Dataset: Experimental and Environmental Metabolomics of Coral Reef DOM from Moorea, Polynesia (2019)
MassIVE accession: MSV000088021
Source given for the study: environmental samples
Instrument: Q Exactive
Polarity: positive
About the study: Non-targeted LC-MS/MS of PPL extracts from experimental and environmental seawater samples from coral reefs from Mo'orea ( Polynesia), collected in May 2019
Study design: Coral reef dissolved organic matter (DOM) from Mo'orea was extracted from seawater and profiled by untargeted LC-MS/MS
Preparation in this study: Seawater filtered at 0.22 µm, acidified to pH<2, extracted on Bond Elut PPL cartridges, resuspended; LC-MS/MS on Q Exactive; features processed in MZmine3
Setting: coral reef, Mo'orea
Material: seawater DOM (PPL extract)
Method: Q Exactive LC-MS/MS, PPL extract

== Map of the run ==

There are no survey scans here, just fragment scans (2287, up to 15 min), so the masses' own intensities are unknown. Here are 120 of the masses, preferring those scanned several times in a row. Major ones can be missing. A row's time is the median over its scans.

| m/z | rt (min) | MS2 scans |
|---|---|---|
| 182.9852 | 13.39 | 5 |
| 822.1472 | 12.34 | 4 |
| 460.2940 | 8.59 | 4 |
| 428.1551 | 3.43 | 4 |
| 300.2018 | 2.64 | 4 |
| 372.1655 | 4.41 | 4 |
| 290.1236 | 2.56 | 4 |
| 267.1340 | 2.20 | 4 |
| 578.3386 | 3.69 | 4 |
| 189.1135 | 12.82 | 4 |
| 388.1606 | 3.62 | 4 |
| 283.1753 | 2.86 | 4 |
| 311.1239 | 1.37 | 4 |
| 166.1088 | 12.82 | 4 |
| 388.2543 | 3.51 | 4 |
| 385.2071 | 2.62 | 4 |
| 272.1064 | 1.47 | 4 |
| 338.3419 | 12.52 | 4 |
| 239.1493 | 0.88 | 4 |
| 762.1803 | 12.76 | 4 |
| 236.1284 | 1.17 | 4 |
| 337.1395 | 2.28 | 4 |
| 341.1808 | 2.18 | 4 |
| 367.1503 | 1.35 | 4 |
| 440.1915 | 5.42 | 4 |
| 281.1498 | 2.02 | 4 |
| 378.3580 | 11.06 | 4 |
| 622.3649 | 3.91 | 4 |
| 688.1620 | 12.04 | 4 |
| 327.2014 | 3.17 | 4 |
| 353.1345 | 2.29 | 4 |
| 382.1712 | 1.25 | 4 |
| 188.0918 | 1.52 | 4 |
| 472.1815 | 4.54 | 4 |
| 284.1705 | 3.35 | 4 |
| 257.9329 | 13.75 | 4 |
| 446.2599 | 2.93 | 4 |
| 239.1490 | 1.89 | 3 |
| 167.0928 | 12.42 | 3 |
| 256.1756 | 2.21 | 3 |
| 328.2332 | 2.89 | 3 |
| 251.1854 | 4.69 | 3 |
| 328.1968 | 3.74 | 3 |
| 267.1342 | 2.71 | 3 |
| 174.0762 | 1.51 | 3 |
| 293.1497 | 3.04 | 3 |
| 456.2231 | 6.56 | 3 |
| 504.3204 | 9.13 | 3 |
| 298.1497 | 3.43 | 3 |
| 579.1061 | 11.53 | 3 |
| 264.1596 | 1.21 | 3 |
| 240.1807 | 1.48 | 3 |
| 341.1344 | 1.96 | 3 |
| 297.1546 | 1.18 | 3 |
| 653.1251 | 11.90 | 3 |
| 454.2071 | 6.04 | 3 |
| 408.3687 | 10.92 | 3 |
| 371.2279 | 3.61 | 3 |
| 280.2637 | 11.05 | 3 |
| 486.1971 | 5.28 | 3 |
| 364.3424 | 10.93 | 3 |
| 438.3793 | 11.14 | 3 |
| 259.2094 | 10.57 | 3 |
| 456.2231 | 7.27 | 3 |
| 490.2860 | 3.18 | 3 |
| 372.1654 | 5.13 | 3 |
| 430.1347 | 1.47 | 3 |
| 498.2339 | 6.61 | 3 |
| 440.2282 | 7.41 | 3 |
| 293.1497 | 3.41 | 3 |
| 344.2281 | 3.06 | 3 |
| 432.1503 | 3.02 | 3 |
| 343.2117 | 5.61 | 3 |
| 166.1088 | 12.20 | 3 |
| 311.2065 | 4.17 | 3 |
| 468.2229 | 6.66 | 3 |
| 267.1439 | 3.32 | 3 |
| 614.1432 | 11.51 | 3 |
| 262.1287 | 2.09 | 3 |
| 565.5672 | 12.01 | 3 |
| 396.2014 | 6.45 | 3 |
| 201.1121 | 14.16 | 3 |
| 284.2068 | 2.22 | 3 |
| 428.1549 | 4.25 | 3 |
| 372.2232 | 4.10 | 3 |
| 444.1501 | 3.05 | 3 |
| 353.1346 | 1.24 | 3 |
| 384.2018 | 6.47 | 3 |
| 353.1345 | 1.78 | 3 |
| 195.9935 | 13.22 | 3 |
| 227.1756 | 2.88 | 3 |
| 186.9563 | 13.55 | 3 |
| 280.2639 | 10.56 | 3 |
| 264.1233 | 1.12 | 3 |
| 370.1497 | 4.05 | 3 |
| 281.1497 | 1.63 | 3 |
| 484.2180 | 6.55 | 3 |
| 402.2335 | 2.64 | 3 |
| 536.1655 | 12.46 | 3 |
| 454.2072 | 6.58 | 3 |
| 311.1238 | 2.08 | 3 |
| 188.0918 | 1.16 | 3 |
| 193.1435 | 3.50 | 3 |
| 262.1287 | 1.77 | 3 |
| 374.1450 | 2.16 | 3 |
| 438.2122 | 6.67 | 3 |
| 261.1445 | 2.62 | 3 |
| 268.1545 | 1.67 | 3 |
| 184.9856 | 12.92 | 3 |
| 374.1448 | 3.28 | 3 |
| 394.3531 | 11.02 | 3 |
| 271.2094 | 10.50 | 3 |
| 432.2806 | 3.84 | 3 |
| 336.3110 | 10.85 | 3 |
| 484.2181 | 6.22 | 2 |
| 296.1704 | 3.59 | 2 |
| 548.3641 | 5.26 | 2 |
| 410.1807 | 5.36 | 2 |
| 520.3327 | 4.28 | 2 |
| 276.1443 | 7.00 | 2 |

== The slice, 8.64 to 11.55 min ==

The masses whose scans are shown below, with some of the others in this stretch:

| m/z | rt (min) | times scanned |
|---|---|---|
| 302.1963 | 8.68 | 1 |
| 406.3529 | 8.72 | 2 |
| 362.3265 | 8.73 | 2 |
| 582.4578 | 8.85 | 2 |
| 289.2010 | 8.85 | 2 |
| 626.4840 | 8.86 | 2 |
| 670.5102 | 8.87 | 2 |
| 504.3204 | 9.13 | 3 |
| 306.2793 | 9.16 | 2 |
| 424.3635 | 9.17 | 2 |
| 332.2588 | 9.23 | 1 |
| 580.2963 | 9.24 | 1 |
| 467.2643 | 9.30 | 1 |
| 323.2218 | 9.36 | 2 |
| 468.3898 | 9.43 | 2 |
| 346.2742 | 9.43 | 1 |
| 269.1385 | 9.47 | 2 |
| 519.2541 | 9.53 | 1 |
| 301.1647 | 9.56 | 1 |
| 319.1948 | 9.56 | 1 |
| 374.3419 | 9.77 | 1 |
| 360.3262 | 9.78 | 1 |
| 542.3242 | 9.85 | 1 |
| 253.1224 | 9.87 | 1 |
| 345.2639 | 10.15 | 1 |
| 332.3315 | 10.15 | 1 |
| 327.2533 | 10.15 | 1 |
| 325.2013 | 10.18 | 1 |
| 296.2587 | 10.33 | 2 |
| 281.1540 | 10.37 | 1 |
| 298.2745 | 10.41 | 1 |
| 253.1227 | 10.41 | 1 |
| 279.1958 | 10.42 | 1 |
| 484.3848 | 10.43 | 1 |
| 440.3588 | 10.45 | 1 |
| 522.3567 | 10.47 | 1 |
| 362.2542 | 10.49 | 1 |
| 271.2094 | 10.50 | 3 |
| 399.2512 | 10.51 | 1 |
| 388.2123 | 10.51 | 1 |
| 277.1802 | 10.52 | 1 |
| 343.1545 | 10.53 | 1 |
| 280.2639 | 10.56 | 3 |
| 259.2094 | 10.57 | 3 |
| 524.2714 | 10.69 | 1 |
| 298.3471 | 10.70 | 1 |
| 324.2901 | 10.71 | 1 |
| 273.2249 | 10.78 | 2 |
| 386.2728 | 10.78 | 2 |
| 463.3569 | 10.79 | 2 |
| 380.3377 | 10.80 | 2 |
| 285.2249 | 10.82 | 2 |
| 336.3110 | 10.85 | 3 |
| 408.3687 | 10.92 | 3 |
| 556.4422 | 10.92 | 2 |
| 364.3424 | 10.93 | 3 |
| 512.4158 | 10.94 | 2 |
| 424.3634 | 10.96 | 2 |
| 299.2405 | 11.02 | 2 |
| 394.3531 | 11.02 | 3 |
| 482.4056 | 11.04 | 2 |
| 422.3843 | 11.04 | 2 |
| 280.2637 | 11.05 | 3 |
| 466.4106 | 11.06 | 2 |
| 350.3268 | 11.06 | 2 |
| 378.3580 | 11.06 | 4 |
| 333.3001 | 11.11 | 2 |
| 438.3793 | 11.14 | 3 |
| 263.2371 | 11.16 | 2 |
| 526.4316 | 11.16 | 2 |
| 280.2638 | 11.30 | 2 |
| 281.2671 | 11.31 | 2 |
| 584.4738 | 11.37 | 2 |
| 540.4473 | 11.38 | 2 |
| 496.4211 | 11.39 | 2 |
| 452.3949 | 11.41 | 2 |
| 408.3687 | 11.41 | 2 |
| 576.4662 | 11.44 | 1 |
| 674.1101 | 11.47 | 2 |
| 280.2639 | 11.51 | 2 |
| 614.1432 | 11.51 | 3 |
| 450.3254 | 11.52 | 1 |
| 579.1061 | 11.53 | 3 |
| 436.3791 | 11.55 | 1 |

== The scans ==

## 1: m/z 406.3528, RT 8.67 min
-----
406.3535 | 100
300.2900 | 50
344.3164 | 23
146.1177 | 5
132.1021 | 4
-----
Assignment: [M+H]+ of C22H47NO5; a weak lead is CCCCCCCCCCCCN(CCOCCO)CCOCCOCCO or something close to it. Estimated probability 0.66. Class: Organonitrogen compounds.
Assigned peaks: 132.1021: C6H14NO2+; 146.1177: C7H16NO2+; 300.2900: C18H38NO2+; 344.3164: C20H42NO3+; 406.3535: precursor

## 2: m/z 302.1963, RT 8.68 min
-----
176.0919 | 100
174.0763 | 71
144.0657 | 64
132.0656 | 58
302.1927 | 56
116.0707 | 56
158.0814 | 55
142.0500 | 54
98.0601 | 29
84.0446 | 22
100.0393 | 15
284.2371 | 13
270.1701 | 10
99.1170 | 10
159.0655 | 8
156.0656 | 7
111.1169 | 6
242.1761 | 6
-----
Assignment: The ion is C15H28NO5+. This scan alone may not settle the call. Estimated probability 0.93.
Assigned peaks: 99.1170: C7H15+; 111.1169: C8H15+; 156.0656: C7H10NO3+; 158.0814: C7H12NO3+; 159.0655: C7H11O4+; 174.0763: C7H12NO4+; 176.0919: C7H14NO4+; 242.1761: C13H24NO3+; 270.1701: C14H24NO4+

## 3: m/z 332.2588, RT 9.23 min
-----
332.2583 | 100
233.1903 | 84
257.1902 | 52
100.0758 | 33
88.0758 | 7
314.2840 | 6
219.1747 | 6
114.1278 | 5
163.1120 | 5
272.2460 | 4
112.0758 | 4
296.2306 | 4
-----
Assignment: C21H34NO2+; most likely C21H33NO2 as [M+H]+. No structure assigned. Estimated probability 0.81.
Assigned peaks: 88.0758: C4H10NO+; 100.0758: C5H10NO+; 112.0758: C6H10NO+; 114.1278: C7H16N+; 163.1120: C11H15O+; 219.1747: C15H23O+; 233.1903: C16H25O+; 257.1902: C18H25O+; 332.2583: precursor

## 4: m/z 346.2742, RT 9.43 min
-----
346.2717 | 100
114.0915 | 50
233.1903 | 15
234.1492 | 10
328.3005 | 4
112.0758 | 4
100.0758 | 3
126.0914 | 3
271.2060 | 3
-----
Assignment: Candidate ion formulas, none certain: C22H36NO2+ 0.82. Top candidate: [M+H]+ of C22H35NO2. Under C22H36NO2+: fragment formulas: 271.2060 C19H27O+, 234.1492 C14H20NO2+, 233.1903 C16H25O+, 126.0914 C7H12NO+, 114.0915 C6H12NO+, 112.0758 C6H10NO+, 100.0758 C5H10NO+.

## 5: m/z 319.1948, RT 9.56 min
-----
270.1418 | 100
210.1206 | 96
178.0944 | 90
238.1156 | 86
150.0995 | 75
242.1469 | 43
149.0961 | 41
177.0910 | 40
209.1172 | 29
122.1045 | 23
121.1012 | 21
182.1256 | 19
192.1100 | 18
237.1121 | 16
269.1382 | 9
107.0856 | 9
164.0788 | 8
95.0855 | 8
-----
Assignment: Tentative composition C15H28NO6+. What was isolated is the M+1 isotope of that ion.

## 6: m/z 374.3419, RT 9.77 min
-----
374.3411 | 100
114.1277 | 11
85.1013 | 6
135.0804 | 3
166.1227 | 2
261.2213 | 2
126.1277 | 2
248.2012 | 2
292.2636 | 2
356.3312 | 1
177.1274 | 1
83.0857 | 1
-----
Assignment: C25H44NO+; most likely C25H43NO as [M+H]+. No structure assigned. Estimated probability 0.94. Class: Benzene and substituted derivatives.
Assigned peaks: 83.0857: C6H11+; 85.1013: C6H13+; 114.1277: C7H16N+; 126.1277: C8H16N+; 135.0804: C9H11O+; 166.1227: C10H16NO+; 177.1274: C12H17O+; 248.2012: C16H26NO+; 261.2213: C18H29O+; 292.2636: C19H34NO+; 356.3312: C25H42N+; 374.3411: precursor

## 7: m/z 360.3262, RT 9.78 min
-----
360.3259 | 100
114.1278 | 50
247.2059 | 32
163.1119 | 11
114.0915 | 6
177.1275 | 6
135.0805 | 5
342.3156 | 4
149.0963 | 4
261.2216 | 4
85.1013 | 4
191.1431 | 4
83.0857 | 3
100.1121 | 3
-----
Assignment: C24H42NO+; most likely C24H41NO as [M+H]+. No structure assigned. Estimated probability 0.73.
Assigned peaks: 83.0857: C6H11+; 85.1013: C6H13+; 100.1121: C6H14N+; 114.0915: C6H12NO+; 114.1278: C7H16N+; 135.0805: C9H11O+; 149.0963: C10H13O+; 163.1119: C11H15O+; 177.1275: C12H17O+; 191.1431: C13H19O+; 247.2059: C17H27O+; 261.2216: C18H29O+; 342.3156: C24H40N+; 360.3259: precursor

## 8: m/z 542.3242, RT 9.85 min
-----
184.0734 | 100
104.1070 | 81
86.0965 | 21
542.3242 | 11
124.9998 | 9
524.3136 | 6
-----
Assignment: [M+H]+ of LPC 20:5, C28H48NO7P (rule-based lipid annotation).
Assigned peaks: 86.0965: C5H12N+; 104.1070: C5H14NO+; 124.9998: C2H6O4P+; 184.0734: C5H15NO4P+; 524.3136: C28H47NO6P+; 542.3242: precursor

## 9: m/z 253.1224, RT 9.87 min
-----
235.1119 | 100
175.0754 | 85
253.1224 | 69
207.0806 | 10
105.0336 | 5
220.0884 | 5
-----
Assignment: C17H17O2+; most likely C17H16O2 as [M+H]+. No structure assigned. Estimated probability 0.99.
Assigned peaks: 105.0336: C7H5O+; 175.0754: C11H11O2+; 207.0806: C15H11O+; 235.1119: C17H15O+; 253.1224: precursor

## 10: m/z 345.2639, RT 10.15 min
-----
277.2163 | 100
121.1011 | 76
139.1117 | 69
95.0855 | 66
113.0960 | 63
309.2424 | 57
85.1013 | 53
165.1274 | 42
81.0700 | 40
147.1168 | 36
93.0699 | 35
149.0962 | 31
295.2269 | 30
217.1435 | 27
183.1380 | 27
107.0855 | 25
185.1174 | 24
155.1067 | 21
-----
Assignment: A weak lead: FA 18:1;O3 methyl ester, C19H36O5, [M+H]+. Estimated probability 0.54.
Assigned peaks: 81.0700: C6H9+; 85.1013: C6H13+; 93.0699: C7H9+; 95.0855: C7H11+; 107.0855: C8H11+; 113.0960: C7H13O+; 121.1011: C9H13+; 139.1117: C9H15O+; 147.1168: C11H15+; 149.0962: C10H13O+; 155.1067: C9H15O2+; 165.1274: C11H17O+; 183.1380: C11H19O2+; 185.1174: C10H17O3+; 217.1435: C11H21O4+; 277.2163: C18H29O2+; 295.2269: C18H31O3+; 309.2424: C19H33O3+

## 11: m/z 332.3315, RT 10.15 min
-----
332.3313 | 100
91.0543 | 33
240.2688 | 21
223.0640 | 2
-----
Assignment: Benzyl-dimethyl-tetradecylammonium, CCCCCCCCCCCCCC[N+](C)(C)Cc1ccccc1 or a close isomer (C23H42N, [M]+). Estimated probability 0.97. Class: Benzene and substituted derivatives.
Assigned peaks: 91.0543: C7H7+; 240.2688: C16H34N+; 332.3313: precursor

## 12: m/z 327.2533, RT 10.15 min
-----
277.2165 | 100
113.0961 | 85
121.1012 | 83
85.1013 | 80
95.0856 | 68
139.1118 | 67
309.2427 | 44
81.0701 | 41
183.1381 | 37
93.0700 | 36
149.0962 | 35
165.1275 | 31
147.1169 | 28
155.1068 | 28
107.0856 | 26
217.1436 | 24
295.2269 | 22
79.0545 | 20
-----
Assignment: Elutes with scan 10, and together they fit one molecule, C19H36O5, as [M+H]+ there and [M+H-H2O]+ here. That would make the ion C19H35O4+.
Assigned peaks: 79.0545: C6H7+; 81.0701: C6H9+; 85.1013: C6H13+; 93.0700: C7H9+; 95.0856: C7H11+; 107.0856: C8H11+; 113.0961: C7H13O+; 121.1012: C9H13+; 139.1118: C9H15O+; 147.1169: C11H15+; 149.0962: C10H13O+; 155.1068: C9H15O2+; 165.1275: C11H17O+; 183.1381: C11H19O2+; 217.1436: C11H21O4+; 277.2165: C18H29O2+; 295.2269: C18H31O3+; 309.2427: C19H33O3+

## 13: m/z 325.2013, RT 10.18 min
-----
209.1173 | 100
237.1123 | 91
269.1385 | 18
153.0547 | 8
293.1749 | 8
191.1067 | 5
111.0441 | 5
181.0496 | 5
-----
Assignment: Tentative composition C18H29O5+. Estimated probability 0.84.
Assigned peaks: 111.0441: C6H7O2+; 153.0547: C8H9O3+; 181.0496: C9H9O4+; 191.1067: C12H15O2+; 209.1173: C12H17O3+; 237.1123: C13H17O4+; 269.1385: C14H21O5+; 293.1749: C17H25O4+

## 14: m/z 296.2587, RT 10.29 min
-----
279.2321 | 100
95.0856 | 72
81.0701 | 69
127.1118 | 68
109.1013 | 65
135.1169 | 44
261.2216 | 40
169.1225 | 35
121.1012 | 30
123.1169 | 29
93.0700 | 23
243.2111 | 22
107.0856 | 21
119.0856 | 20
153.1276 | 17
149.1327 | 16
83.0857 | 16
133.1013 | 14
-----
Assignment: The ion is C18H34NO2+. Estimated probability 1.00. Class: Fatty Acyls.
Assigned peaks: 81.0701: C6H9+; 83.0857: C6H11+; 93.0700: C7H9+; 95.0856: C7H11+; 107.0856: C8H11+; 109.1013: C8H13+; 119.0856: C9H11+; 121.1012: C9H13+; 123.1169: C9H15+; 127.1118: C8H15O+; 133.1013: C10H13+; 135.1169: C10H15+; 149.1327: C11H17+; 153.1276: C10H17O+; 169.1225: C10H17O2+; 243.2111: C18H27+; 261.2216: C18H29O+; 279.2321: C18H31O2+

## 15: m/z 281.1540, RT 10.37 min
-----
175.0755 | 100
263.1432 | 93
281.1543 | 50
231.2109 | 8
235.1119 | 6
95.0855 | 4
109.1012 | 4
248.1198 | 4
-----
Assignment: C19H21O2+; most likely C19H20O2 as [M+H]+. No structure assigned. Estimated probability 0.82.
Assigned peaks: 95.0855: C7H11+; 109.1012: C8H13+; 175.0755: C11H11O2+; 235.1119: C17H15O+; 263.1432: C19H19O+; 281.1543: precursor

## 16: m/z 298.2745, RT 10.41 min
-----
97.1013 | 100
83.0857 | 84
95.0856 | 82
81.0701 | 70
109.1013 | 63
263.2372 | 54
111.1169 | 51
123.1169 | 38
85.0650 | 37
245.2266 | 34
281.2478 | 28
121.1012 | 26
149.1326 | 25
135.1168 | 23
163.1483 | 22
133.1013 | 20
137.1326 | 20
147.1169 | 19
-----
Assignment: The ion is C18H36NO2+. Estimated probability 1.00. Class: Fatty Acyls.
Assigned peaks: 81.0701: C6H9+; 83.0857: C6H11+; 85.0650: C5H9O+; 95.0856: C7H11+; 97.1013: C7H13+; 109.1013: C8H13+; 111.1169: C8H15+; 121.1012: C9H13+; 123.1169: C9H15+; 133.1013: C10H13+; 135.1168: C10H15+; 137.1326: C10H17+; 147.1169: C11H15+; 149.1326: C11H17+; 163.1483: C12H19+; 245.2266: C18H29+; 263.2372: C18H31O+; 281.2478: C18H33O2+

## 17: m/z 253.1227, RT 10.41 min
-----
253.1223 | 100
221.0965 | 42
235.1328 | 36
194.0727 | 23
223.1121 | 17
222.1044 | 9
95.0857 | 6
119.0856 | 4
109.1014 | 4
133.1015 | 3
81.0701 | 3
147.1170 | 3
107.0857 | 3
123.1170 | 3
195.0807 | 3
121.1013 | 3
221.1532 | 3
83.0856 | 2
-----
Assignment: The ion is C17H17O2+. Estimated probability 0.99.
Assigned peaks: 81.0701: C6H9+; 83.0856: C6H11+; 95.0857: C7H11+; 107.0857: C8H11+; 119.0856: C9H11+; 121.1013: C9H13+; 133.1015: C10H13+; 194.0727: C14H10O+•; 195.0807: C14H11O+; 221.0965: C16H13O+; 222.1044: C16H14O+•; 223.1121: C16H15O+; 253.1223: precursor

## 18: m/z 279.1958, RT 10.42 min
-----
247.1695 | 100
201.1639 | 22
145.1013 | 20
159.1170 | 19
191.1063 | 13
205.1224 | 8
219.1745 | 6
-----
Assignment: The ion is C17H27O3+. Estimated probability 1.00.
Assigned peaks: 145.1013: C11H13+; 159.1170: C12H15+; 191.1063: C12H15O2+; 201.1639: C15H21+; 205.1224: C13H17O2+; 219.1745: C15H23O+; 247.1695: C16H23O2+

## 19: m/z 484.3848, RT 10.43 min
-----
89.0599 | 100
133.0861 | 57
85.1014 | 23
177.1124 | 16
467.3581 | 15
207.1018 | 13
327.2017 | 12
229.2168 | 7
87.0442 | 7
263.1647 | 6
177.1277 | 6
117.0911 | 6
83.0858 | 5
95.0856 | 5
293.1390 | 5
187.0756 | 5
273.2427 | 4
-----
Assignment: C24H54NO8+; most likely C24H50O8 as [M+NH4]+. No structure assigned. Estimated probability 0.98. Class: Organooxygen compounds.
Structure candidates for C24H50O8 [M+NH4]+, most likely first: CCCCCCCCCCOCCOCCOCCOCCOCCOCCOCCO (0.50); other (0.50)
Assigned peaks: 83.0858: C6H11+; 85.1014: C6H13+; 87.0442: C4H7O2+; 89.0599: C4H9O2+; 95.0856: C7H11+; 117.0911: C6H13O2+; 133.0861: C6H13O3+; 177.1124: C8H17O4+; 177.1277: C12H17O+; 207.1018: C12H15O3+; 229.2168: C14H29O2+; 263.1647: C16H23O3+; 327.2017: C14H31O8+; 467.3581: C24H51O8+

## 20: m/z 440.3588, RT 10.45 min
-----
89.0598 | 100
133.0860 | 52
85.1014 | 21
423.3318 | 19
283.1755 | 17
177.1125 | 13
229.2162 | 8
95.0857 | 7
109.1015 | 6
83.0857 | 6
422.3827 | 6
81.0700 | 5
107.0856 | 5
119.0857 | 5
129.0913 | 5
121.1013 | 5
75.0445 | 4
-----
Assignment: C22H50NO7+; most likely C22H46O7 as [M+NH4]+. No structure assigned. Estimated probability 0.98. Class: Organooxygen compounds.
Structure candidates for C22H46O7 [M+NH4]+, most likely first: CCCCCCCCCCOCCOCCOCCOCCOCCOCCO (0.44); CC(C)CCCCCCCOCCOCCOCCOCCOCCOCCO (0.05); other (0.51)
Assigned peaks: 75.0445: C3H7O2+; 81.0700: C6H9+; 83.0857: C6H11+; 85.1014: C6H13+; 89.0598: C4H9O2+; 95.0857: C7H11+; 107.0856: C8H11+; 109.1015: C8H13+; 119.0857: C9H11+; 121.1013: C9H13+; 129.0913: C7H13O2+; 133.0860: C6H13O3+; 177.1125: C8H17O4+; 229.2162: C14H29O2+; 283.1755: C12H27O7+; 423.3318: C22H47O7+

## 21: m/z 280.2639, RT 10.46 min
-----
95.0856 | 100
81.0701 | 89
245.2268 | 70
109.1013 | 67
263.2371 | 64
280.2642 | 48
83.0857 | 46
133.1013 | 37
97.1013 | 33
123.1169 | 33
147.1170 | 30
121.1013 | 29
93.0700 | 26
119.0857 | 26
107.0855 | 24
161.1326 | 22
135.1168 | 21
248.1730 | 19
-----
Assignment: The ion is C18H34NO+. Estimated probability 0.99. Class: Fatty Acyls.
Assigned peaks: 81.0701: C6H9+; 83.0857: C6H11+; 93.0700: C7H9+; 95.0856: C7H11+; 97.1013: C7H13+; 107.0855: C8H11+; 109.1013: C8H13+; 119.0857: C9H11+; 121.1013: C9H13+; 123.1169: C9H15+; 133.1013: C10H13+; 135.1168: C10H15+; 147.1170: C11H15+; 245.2268: C18H29+; 263.2371: C18H31O+; 280.2642: precursor

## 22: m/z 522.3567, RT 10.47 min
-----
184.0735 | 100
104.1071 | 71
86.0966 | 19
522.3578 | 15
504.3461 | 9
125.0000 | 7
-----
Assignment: [M+H]+ of LPC 18:1, C26H52NO7P (rule-based lipid annotation). Double-bond position and branching are not determined.
Assigned peaks: 86.0966: C5H12N+; 104.1071: C5H14NO+; 125.0000: C2H6O4P+; 184.0735: C5H15NO4P+; 504.3461: C26H51NO6P+; 522.3578: precursor

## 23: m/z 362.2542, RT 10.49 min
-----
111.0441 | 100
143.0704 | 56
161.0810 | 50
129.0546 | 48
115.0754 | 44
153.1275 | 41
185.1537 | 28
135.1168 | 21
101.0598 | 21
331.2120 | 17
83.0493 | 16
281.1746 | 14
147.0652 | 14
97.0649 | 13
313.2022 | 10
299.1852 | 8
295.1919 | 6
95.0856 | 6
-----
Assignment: The ion is C18H36NO6+. Estimated probability 1.00. Class: Fatty Acyls.
Assigned peaks: 83.0493: C5H7O+; 95.0856: C7H11+; 97.0649: C6H9O+; 101.0598: C5H9O2+; 111.0441: C6H7O2+; 115.0754: C6H11O2+; 129.0546: C6H9O3+; 135.1168: C10H15+; 143.0704: C7H11O3+; 147.0652: C6H11O4+; 153.1275: C10H17O+; 161.0810: C7H13O4+; 185.1537: C11H21O2+; 281.1746: C16H25O4+; 299.1852: C16H27O5+; 313.2022: C17H29O5+; 331.2120: C17H31O6+

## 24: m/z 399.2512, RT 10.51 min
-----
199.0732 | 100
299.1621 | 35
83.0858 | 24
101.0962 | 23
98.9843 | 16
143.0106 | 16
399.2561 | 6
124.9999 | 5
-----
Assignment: Level 2: Tri(butoxyethyl)phosphate | C18H39O7P | [M+H]+ | CCCCOCCOP(=O)(OCCOCCCC)OCCOCCCC No standard was run, so an isomer is possible. Class: Organic acids and derivatives > Organic phosphoric acids and derivatives.
Assigned peaks: 83.0858: C6H11+; 98.9843: H4O4P+; 101.0962: C6H13O+ (*CCOCCCC); 124.9999: C2H6O4P+; 143.0106: C2H8O5P+; 199.0732: C6H16O5P+; 299.1621: C12H28O6P+ (*OP(=O)(OCCOCCCC)OCCOCCCC)

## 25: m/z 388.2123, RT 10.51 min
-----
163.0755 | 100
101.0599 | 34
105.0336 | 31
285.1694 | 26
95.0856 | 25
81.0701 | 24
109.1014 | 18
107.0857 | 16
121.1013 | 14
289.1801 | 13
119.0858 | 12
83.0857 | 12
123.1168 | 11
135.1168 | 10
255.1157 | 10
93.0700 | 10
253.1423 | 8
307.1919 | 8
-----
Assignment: The ion is C22H30NO5+. Estimated probability 0.99.
Assigned peaks: 81.0701: C6H9+; 83.0857: C6H11+; 93.0700: C7H9+; 95.0856: C7H11+; 101.0599: C5H9O2+; 105.0336: C7H5O+; 107.0857: C8H11+; 109.1014: C8H13+; 119.0858: C9H11+; 121.1013: C9H13+; 123.1168: C9H15+; 135.1168: C10H15+; 163.0755: C10H11O2+; 285.1694: C15H25O5+; 289.1801: C18H25O3+; 307.1919: C18H27O4+

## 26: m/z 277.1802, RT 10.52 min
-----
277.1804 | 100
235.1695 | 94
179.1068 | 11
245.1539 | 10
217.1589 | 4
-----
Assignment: The ion is C17H25O3+. Estimated probability 0.99.
Assigned peaks: 179.1068: C11H15O2+; 217.1589: C15H21O+; 235.1695: C15H23O2+; 245.1539: C16H21O2+; 277.1804: precursor

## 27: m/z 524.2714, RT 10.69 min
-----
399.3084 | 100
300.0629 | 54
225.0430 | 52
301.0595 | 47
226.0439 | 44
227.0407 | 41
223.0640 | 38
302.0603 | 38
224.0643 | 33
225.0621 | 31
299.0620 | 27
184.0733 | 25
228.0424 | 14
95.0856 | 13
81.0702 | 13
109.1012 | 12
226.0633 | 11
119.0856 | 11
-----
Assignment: Small ions: 119.0856 C9H11+, 109.1012 C8H13+, 95.0856 C7H11+, 81.0702 C6H9+.

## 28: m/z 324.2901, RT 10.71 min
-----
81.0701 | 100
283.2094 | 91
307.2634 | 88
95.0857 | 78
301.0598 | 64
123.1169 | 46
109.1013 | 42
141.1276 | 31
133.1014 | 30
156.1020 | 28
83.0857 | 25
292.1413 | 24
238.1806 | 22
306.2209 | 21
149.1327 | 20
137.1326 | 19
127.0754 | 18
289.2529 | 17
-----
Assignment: The ion is C20H38NO2+. Estimated probability 1.00.
Assigned peaks: 81.0701: C6H9+; 83.0857: C6H11+; 95.0857: C7H11+; 109.1013: C8H13+; 123.1169: C9H15+; 127.0754: C7H11O2+; 133.1014: C10H13+; 137.1326: C10H17+; 141.1276: C9H17O+; 149.1327: C11H17+; 156.1020: C8H14NO2+; 238.1806: C14H24NO2+; 289.2529: C20H33O+; 307.2634: C20H35O2+

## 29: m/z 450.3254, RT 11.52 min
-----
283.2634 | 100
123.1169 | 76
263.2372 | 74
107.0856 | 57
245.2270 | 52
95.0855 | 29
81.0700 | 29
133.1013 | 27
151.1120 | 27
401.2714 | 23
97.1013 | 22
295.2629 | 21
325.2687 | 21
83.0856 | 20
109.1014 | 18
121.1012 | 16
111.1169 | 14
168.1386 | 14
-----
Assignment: Tentative composition C23H48NO5S+. Estimated probability 0.73.
Assigned peaks: 81.0700: C6H9+; 83.0856: C6H11+; 95.0855: C7H11+; 97.1013: C7H13+; 107.0856: C8H11+; 109.1014: C8H13+; 111.1169: C8H15+; 121.1012: C9H13+; 123.1169: C9H15+; 133.1013: C10H13+; 151.1120: C10H15O+; 168.1386: C10H18NO+; 245.2270: C18H29+; 283.2634: C18H35O2+; 295.2629: C19H35O2+; 401.2714: C22H41O4S+

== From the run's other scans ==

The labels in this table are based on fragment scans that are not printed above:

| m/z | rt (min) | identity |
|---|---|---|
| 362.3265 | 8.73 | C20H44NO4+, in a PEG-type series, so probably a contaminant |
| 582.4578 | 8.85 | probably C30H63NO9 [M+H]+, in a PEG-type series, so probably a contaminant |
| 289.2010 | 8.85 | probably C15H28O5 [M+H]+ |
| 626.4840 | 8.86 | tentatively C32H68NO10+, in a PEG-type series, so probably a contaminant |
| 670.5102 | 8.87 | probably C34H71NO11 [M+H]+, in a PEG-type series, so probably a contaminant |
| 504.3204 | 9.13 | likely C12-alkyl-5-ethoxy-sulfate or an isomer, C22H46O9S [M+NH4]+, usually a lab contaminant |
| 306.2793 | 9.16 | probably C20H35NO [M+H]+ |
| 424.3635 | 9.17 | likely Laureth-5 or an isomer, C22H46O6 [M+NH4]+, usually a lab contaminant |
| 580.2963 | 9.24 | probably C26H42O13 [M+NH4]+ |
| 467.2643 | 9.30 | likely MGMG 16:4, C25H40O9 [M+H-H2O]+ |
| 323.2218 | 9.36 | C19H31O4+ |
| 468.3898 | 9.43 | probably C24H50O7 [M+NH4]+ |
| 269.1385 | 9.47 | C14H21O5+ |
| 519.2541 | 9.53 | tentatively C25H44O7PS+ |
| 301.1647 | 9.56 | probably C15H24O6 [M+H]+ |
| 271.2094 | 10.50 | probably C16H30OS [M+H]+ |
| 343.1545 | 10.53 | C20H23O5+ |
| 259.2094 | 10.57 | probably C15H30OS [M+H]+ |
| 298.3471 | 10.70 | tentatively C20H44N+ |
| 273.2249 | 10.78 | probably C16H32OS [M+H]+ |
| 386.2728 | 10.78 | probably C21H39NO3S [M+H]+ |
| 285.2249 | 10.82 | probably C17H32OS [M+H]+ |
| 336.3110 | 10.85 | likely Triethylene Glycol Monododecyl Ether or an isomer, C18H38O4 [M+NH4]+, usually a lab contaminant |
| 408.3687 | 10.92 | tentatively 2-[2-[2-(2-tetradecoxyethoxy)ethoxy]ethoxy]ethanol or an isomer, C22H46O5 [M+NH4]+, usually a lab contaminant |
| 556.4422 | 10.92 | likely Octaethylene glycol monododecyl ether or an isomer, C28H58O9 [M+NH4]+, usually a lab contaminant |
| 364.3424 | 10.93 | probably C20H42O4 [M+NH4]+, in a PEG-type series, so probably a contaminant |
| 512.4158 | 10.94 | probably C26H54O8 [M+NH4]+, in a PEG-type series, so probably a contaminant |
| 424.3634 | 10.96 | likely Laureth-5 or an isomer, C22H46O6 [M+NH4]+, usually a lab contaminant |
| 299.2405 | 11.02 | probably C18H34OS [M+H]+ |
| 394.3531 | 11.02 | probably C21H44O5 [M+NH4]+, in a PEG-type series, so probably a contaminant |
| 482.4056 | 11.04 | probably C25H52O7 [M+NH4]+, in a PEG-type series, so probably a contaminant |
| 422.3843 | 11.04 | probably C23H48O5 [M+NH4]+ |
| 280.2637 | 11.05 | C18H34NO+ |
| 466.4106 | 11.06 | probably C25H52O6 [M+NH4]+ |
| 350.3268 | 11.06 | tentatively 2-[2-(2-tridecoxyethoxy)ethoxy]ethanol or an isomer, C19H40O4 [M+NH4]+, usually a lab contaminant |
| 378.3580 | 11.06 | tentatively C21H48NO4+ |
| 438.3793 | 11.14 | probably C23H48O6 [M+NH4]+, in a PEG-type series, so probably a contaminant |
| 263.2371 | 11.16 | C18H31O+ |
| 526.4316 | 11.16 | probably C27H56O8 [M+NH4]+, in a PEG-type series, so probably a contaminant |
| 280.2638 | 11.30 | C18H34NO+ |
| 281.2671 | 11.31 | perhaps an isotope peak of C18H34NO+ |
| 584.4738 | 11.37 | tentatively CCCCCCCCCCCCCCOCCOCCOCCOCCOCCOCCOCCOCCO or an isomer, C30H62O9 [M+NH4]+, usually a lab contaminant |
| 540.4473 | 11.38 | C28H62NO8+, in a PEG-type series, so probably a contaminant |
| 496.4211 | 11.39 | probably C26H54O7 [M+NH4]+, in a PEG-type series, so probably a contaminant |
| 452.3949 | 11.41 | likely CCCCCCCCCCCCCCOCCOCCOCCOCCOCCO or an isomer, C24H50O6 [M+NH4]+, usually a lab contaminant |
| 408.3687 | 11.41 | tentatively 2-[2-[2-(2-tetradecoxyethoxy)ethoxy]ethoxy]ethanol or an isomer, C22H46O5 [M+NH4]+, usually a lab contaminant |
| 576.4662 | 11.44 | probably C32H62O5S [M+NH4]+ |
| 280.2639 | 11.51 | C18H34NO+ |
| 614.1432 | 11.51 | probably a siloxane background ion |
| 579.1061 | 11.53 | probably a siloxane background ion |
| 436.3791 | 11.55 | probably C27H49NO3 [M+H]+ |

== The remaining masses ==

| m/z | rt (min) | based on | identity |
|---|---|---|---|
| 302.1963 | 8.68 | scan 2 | probably C15H28NO5+ |
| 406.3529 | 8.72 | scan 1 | tentatively CCCCCCCCCCCCN(CCOCCO)CCOCCOCCO or an isomer, C22H47NO5 [M+H]+, usually a lab contaminant |
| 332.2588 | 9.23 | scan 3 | probably C21H33NO2 [M+H]+ |
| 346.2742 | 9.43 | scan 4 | unknown |
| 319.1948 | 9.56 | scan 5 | perhaps an isotope peak of C15H28NO6+ |
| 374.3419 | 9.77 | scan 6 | probably C25H43NO [M+H]+ |
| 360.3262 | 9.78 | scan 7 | probably C24H41NO [M+H]+ |
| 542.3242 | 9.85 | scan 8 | LPC 20:5, C28H48NO7P [M+H]+ |
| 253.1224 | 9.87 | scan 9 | probably C17H16O2 [M+H]+ |
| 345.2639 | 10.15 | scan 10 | tentatively FA 18:1;O3 methyl ester, C19H36O5 [M+H]+ |
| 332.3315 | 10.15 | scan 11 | Benzyl-dimethyl-tetradecylammonium or an isomer, C23H42N [M]+, usually a lab contaminant |
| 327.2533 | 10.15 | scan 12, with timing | probably [M+H-H2O]+ of the molecule that gives 345.2639 (tentatively FA 18:1;O3 methyl ester) |
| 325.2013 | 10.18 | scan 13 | tentatively C18H29O5+ |
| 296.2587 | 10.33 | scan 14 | C18H34NO2+ |
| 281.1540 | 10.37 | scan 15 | probably C19H20O2 [M+H]+ |
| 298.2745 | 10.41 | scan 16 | C18H36NO2+ |
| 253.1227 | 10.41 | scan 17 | C17H17O2+ |
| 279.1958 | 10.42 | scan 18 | C17H27O3+ |
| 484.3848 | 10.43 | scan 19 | probably C24H50O8 [M+NH4]+ |
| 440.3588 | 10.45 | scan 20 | probably C22H46O7 [M+NH4]+ |
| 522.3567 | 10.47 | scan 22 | LPC 18:1, C26H52NO7P [M+H]+ |
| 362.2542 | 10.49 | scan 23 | C18H36NO6+ |
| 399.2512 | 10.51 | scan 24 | putatively Tri(butoxyethyl)phosphate, C18H39O7P [M+H]+, usually a lab contaminant |
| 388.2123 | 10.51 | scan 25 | C22H30NO5+ |
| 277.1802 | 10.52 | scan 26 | C17H25O3+ |
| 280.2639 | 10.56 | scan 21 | C18H34NO+ |
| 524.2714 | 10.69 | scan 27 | unknown |
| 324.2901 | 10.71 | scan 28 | C20H38NO2+ |
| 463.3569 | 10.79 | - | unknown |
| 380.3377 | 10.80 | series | likely an ethoxylated polymer, one of a series 44.026 Da apart in neutral mass |
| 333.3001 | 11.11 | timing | probably [M+H]+ of the molecule that gives 350.3268 (tentatively 2-[2-(2-tridecoxyethoxy)ethoxy]ethanol or an isomer), usually a lab contaminant |
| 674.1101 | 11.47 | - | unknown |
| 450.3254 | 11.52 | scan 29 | tentatively C23H48NO5S+ |

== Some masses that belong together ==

- At 10.15 min, 2 masses probably come from one molecule, tentatively FA 18:1;O3 methyl ester (C19H36O5): 345.2639 [M+H]+ and 327.2533 [M+H-H2O]+.
- At 11.06 min, 2 masses probably come from one molecule, tentatively 2-[2-(2-tridecoxyethoxy)ethoxy]ethanol or an isomer (C19H40O4), usually a lab contaminant: 350.3268 [M+NH4]+ and 333.3001 [M+H]+.